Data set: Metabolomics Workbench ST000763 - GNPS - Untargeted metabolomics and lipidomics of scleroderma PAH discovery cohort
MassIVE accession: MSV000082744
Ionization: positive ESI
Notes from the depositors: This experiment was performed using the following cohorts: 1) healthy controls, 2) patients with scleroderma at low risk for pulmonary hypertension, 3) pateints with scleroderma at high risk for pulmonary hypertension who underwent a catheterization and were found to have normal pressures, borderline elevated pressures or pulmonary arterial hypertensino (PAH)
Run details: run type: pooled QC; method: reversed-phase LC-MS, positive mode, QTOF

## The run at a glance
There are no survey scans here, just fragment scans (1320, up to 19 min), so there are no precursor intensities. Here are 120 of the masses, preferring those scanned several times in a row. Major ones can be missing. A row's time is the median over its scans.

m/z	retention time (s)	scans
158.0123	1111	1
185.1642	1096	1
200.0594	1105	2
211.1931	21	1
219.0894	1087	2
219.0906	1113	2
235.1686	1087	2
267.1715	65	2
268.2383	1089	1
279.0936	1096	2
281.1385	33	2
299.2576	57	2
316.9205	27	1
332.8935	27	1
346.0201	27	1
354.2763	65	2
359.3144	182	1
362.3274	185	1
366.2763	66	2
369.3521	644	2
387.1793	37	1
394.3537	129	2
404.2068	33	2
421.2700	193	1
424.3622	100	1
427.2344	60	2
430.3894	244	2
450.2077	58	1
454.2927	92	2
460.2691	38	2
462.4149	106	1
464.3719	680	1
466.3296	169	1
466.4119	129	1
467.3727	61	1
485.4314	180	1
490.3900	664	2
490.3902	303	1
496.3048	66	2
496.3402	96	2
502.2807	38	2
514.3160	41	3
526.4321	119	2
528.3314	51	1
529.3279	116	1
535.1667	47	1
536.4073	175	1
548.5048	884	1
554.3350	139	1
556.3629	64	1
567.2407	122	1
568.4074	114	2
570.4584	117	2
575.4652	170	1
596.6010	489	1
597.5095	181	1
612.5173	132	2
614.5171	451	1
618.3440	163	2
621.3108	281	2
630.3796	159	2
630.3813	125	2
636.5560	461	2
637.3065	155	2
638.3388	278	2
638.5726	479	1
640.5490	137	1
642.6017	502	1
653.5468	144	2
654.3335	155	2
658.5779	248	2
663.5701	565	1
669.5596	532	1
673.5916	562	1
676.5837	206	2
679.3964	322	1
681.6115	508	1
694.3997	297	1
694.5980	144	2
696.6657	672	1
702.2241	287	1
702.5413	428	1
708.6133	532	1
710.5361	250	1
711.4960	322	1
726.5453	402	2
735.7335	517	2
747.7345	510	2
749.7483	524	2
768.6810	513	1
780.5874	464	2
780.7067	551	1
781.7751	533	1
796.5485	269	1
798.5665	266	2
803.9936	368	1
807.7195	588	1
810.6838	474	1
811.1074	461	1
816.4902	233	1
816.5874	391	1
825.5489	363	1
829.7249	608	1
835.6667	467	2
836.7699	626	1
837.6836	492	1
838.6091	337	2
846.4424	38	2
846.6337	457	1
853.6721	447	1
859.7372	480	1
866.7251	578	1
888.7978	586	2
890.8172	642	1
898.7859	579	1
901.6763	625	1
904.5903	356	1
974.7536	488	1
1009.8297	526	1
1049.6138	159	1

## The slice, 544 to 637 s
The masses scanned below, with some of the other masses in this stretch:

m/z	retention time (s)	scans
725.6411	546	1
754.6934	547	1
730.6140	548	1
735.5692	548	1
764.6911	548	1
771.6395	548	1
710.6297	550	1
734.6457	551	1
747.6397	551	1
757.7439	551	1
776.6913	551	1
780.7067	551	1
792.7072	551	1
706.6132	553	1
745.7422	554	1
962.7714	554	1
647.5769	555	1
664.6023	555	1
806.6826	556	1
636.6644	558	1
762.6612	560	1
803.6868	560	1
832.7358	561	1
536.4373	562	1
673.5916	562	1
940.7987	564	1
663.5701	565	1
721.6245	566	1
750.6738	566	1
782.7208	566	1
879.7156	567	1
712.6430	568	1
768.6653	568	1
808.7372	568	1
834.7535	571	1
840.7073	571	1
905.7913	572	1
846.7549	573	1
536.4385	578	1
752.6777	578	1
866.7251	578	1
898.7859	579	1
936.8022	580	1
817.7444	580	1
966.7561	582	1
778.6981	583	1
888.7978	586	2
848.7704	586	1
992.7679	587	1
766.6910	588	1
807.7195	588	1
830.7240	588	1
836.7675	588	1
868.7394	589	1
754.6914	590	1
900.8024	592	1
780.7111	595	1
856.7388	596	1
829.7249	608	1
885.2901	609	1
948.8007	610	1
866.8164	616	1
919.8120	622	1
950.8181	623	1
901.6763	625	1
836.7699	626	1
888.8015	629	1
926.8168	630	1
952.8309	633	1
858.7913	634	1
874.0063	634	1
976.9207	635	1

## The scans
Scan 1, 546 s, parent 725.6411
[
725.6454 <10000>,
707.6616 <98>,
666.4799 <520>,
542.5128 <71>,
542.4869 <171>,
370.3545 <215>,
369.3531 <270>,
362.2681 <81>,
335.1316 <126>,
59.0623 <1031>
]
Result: Ion formula C43H85N2O6+; adduct and structure open. Another ion of the same compound would help confirm this.

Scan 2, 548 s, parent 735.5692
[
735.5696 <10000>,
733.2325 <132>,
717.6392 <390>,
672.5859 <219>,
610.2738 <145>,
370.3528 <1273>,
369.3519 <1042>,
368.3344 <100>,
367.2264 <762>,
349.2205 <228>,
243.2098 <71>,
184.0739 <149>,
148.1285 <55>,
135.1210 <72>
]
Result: Ion formula C49H76NaO3+; adduct and structure open. Another ion of the same compound would help confirm this.

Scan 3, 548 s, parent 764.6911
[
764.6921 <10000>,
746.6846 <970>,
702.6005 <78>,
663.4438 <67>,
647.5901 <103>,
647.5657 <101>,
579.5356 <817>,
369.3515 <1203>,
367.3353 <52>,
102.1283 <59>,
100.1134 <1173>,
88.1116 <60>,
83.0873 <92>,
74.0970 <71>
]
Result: Precursor loses H2O to 746.6846. Low-mass fragments fit 74.0970 C4H12N+. No confident formula. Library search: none.

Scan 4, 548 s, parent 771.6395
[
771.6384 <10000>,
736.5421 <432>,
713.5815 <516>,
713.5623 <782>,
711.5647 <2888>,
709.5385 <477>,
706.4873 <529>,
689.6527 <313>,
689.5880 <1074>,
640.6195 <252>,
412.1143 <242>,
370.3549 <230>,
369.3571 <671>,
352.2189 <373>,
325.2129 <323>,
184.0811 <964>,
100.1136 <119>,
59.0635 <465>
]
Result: Ion formula probably C51H83N2O3+. Another ion of the same compound would help confirm this.

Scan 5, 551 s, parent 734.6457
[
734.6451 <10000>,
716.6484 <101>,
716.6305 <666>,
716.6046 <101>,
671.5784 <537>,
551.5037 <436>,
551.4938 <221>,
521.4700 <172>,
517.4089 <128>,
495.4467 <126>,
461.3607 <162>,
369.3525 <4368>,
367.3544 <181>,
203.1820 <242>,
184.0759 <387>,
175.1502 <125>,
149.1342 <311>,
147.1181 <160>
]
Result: Ion formula probably C49H84NO3+.
Peak formulas, by exact mass:
184.0759 = C12H10NO+
369.3525 = C27H45+
671.5784 = C47H75O2+
734.6451 = C49H84NO3+ (precursor)
Structure candidates for C49H80O3 [M+NH4]+, most likely first:
CCCCCc1oc(C=CCCCCCCCCC(=O)OC2CCC3(C)C(=CCC4C3CCC3(C)C(C(C)CCCC(C)C)CCC43)C2)c(C)c1C: 21%
not listed: 79%

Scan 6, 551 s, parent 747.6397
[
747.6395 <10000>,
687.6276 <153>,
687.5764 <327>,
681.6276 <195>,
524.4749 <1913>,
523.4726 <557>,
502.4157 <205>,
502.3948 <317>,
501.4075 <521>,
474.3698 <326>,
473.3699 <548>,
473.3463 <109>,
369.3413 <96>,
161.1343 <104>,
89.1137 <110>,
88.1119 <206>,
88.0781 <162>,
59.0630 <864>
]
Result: Ion formula C49H83N2O3+; adduct and structure open. Another ion of the same compound would help confirm this.

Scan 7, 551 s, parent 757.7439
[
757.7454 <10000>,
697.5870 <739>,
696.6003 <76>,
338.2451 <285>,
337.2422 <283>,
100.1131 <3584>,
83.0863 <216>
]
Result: Low-mass fragments fit 100.1131 C6H14N+, 83.0863 C6H11+. No confident formula. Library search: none.

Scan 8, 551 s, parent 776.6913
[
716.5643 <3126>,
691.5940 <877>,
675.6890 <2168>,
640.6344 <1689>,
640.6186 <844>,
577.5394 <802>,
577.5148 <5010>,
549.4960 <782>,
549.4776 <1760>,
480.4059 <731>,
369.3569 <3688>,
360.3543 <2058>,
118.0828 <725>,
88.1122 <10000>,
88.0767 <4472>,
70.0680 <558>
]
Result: Low-mass fragments fit 88.1122 C5H14N+, 88.0767 C4H10NO+. No confident formula. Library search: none.

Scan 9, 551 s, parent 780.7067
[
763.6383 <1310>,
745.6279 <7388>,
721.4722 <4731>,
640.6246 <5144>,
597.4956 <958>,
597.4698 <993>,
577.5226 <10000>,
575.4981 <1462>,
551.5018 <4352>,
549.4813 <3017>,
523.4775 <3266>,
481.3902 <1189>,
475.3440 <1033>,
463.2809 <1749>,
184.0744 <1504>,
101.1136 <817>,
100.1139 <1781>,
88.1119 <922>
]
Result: Ion formula C48H94NO6+; adduct and structure open.

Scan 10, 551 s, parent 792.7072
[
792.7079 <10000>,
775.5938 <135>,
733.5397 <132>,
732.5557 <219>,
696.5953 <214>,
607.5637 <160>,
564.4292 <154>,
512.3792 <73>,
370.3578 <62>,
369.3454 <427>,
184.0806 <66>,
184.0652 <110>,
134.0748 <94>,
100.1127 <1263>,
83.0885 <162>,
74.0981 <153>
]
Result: Ion formula probably C49H94NO6+.

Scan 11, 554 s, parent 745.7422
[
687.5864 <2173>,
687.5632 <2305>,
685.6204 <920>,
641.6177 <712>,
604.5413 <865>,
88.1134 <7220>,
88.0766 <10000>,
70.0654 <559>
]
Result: Low-mass fragments fit 88.0766 C4H10NO+, 70.0654 C4H8N+. No confident formula. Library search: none.

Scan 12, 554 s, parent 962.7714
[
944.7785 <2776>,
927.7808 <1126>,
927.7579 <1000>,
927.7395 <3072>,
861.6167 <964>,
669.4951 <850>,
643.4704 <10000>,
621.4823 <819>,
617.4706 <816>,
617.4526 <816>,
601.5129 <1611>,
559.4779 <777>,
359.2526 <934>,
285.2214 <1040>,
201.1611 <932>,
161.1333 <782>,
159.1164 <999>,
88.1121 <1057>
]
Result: Precursor loses H2O + NH3 to 927.7395. Low-mass fragments fit 161.1333 C12H17+, 159.1164 C12H15+, 88.1121 C5H14N+. No confident formula. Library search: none.

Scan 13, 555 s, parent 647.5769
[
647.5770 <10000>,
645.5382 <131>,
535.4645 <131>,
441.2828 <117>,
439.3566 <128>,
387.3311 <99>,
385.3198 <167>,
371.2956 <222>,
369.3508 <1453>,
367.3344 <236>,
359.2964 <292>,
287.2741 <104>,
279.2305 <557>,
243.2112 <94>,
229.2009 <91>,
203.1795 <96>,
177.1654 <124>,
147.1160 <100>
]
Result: Tentatively the lipid CE 18:3 (C45H74O2, [M+H]+). A better scan would help confirm this.
Peak formulas, by exact mass:
203.1795 = C15H23+
243.2112 = C18H27+
287.2741 = C21H35+
359.2964 = C24H39O2+
369.3508 = C27H45+
371.2956 = C25H39O2+
439.3566 = C30H47O2+
647.5770 = C45H75O2+ (precursor)

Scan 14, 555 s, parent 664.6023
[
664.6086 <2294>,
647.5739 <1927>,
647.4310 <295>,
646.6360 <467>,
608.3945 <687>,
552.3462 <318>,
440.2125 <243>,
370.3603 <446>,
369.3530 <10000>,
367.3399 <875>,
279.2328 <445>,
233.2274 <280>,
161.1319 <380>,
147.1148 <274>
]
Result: Elutes with scan 13, and the two masses fit one molecule, C45H74O2, as [M+H]+ there and [M+NH4]+ here. CE 18:3, C45H74O2, [M+NH4]+; cholesteryl ester by its class-specific fragments.
Peak formulas, by exact mass:
279.2328 = C18H31O2+
369.3530 = C27H45+
664.6086 = C45H78NO2+ (precursor)

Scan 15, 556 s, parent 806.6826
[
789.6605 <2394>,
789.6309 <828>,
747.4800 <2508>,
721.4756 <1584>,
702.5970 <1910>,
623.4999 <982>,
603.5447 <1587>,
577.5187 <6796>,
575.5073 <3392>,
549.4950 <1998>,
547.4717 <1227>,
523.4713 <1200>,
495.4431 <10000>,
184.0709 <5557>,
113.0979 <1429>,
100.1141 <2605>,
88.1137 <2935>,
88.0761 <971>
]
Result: Precursor loses NH3 to 789.6605. Low-mass fragments fit 88.0761 C4H10NO+. No confident formula. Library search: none.

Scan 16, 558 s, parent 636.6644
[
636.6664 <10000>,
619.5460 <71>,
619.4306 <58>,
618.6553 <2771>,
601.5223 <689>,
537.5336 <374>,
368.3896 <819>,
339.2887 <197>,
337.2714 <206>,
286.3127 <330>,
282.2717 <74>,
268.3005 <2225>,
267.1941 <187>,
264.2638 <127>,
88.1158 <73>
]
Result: Precursor loses H2O to 618.6553. Formula candidates: C42H86NO2+, score 0.97. Top candidate: [M+H]+ of C42H85NO2. If C42H86NO2+: fragments: 618.6553 C42H84NO+, 368.3896 C24H50NO+, 286.3127 C18H40NO+, 268.3005 C18H38N+. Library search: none.

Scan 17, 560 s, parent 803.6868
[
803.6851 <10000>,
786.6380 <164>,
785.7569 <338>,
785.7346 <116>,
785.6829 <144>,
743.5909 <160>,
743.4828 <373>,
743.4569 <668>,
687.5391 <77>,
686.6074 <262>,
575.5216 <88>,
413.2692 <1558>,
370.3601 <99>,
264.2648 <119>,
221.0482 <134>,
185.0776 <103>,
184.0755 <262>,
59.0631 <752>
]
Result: Ion formula C49H91N2O6+; adduct and structure open. Another ion of the same compound would help confirm this.

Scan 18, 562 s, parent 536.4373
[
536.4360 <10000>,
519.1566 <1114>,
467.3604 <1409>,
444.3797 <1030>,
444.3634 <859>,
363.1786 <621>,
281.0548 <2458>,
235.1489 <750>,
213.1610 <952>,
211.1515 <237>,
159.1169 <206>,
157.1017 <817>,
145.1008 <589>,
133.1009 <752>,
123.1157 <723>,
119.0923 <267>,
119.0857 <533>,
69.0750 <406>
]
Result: Low-mass fragments fit 159.1169 C12H15+, 157.1017 C12H13+, 145.1008 C11H13+, 133.1009 C10H13+, 119.0857 C9H11+. No confident formula. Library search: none.

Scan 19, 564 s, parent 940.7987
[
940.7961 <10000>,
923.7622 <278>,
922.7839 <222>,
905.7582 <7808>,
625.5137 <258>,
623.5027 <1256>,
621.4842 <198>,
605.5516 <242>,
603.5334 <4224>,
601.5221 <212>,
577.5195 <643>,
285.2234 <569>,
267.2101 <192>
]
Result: Ion formula probably C59H106NO7+.
Peak formulas, by exact mass:
285.2234 = C20H29O+
577.5195 = C37H69O4+
603.5334 = C39H71O4+
623.5027 = C41H67O4+
905.7582 = C59H101O6+ (loss of H2O + NH3)
940.7961 = C59H106NO7+ (precursor)

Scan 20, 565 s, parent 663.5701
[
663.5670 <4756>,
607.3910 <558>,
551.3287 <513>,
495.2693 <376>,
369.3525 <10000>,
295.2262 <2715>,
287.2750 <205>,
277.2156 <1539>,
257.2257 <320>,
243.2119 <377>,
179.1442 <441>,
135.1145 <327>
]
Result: Likely formula C45H74O3 ([M+H]+, ion C45H75O3+).
Peak formulas, by exact mass:
179.1442 = C12H19O+
277.2156 = C18H29O2+
295.2262 = C18H31O3+
369.3525 = C27H45+
663.5670 = C45H75O3+ (precursor)
Structure candidates for C45H74O3 [M+H]+, most likely first:
CCCCCc1oc(CCCCCCC(=O)OC2CCC3(C)C(=CCC4C3CCC3(C)C(C(C)CCCC(C)C)CCC43)C2)c(C)c1C: 14%
not listed: 86%

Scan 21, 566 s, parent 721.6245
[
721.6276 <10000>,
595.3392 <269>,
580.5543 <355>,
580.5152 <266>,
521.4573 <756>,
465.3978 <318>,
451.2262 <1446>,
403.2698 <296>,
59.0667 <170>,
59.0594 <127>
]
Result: Ion formula probably C47H81N2O3+. Another ion of the same compound would help confirm this.

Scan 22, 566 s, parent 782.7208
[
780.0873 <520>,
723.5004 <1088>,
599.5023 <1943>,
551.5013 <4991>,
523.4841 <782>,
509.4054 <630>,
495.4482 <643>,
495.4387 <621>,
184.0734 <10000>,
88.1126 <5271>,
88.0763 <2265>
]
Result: Low-mass fragments fit 88.1126 C5H14N+, 88.0763 C4H10NO+. No confident formula. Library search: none.

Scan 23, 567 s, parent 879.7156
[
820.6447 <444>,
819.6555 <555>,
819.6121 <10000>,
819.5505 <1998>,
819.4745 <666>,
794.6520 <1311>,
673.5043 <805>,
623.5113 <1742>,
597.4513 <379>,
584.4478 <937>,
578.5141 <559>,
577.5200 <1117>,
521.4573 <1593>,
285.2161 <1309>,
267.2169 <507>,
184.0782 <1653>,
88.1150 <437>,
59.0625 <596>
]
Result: Ion formula probably C55H95N2O6+. Another ion of the same compound would help confirm this.

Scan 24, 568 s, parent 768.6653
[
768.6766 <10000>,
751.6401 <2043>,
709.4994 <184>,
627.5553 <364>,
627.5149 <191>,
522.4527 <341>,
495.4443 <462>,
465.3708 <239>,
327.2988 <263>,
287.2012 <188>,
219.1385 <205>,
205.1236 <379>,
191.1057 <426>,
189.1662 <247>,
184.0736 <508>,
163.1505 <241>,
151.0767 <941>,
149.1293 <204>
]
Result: Ion formula probably C53H86NO2+. A better scan would help confirm this.
Peak formulas, by exact mass:
151.0767 = C9H11O2+
205.1236 = C13H17O2+
219.1385 = C14H19O2+
287.2012 = C19H27O2+
495.4443 = C34H57NO+•
627.5149 = C44H67O2+
751.6401 = C53H83O2+ (loss of NH3)

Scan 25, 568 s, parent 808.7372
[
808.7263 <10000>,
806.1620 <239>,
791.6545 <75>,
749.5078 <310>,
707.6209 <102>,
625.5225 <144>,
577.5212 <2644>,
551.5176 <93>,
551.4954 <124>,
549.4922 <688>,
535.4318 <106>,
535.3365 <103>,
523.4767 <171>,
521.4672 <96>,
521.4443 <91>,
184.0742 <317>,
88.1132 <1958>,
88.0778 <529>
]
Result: Ion formula probably C50H98NO6+. A better scan would help confirm this.
Peak formulas, by exact mass:
577.5212 = C37H69O4+

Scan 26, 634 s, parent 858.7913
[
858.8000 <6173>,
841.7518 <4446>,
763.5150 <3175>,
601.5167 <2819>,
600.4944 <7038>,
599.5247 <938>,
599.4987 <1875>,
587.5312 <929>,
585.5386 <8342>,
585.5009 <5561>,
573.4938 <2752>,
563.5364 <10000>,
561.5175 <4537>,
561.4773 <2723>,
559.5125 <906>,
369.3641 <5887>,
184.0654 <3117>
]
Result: Ion formula C55H104NO5+; adduct and structure open. A better scan would help confirm this.

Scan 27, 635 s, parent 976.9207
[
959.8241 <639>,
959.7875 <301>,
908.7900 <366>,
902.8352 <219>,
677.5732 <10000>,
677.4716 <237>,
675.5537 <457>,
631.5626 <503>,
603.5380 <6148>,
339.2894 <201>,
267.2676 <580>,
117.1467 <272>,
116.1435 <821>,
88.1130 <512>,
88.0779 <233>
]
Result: Low-mass fragments fit 116.1435 C7H18N+, 88.1130 C5H14N+. No confident formula. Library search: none.

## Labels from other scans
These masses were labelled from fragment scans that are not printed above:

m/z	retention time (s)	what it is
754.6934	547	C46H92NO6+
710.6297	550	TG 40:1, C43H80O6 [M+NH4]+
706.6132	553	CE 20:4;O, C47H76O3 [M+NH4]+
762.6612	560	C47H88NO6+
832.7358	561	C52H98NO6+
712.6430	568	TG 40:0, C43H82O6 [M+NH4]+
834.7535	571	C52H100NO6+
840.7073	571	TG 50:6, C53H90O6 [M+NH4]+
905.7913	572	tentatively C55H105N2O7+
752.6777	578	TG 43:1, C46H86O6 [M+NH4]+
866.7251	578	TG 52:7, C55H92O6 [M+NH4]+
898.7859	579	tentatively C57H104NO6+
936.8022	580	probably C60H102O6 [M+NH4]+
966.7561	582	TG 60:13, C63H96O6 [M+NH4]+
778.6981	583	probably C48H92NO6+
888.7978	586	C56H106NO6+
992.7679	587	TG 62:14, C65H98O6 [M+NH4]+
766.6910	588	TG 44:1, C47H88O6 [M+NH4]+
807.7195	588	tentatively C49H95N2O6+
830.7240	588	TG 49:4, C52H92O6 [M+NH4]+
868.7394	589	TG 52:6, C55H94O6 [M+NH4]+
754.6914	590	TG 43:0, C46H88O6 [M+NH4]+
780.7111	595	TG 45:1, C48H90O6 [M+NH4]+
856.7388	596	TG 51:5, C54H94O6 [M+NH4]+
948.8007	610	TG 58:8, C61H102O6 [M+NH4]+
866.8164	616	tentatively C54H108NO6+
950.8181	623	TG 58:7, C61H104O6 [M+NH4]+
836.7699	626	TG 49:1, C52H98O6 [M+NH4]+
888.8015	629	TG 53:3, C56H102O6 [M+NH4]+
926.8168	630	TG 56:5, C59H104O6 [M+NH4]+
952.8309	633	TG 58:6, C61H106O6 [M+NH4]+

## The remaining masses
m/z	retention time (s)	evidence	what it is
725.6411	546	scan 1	probably C43H85N2O6+
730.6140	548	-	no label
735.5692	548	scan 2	probably C49H76NaO3+
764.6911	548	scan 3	no label
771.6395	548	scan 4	tentatively C51H83N2O3+
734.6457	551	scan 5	tentatively C49H84NO3+
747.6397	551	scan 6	probably C49H83N2O3+
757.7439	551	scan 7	no label
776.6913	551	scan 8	no label
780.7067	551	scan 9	probably C48H94NO6+
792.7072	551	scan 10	tentatively C49H94NO6+
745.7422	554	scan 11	no label
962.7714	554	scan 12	no label
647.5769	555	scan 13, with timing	probably [M+H]+ of the molecule that gives 664.6023 (CE 18:3)
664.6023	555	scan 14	CE 18:3, C45H74O2 [M+NH4]+
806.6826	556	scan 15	no label
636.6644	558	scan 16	no label
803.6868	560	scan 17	probably C49H91N2O6+
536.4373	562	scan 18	no label
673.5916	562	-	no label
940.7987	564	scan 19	tentatively C59H106NO7+
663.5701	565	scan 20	probably C45H74O3 [M+H]+
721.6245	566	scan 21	tentatively C47H81N2O3+
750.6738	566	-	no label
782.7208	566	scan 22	no label
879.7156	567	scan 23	tentatively C55H95N2O6+
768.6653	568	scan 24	tentatively C53H86NO2+
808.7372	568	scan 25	tentatively C50H98NO6+
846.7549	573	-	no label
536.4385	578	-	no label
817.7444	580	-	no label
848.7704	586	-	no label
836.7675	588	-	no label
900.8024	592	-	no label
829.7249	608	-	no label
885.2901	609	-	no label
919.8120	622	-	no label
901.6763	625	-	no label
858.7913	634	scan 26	probably C55H104NO5+
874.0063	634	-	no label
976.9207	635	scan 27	no label

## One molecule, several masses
- At 555 s, 2 masses probably come from one molecule, CE 18:3 (C45H74O2): 664.6023 [M+NH4]+ and 647.5769 [M+H]+.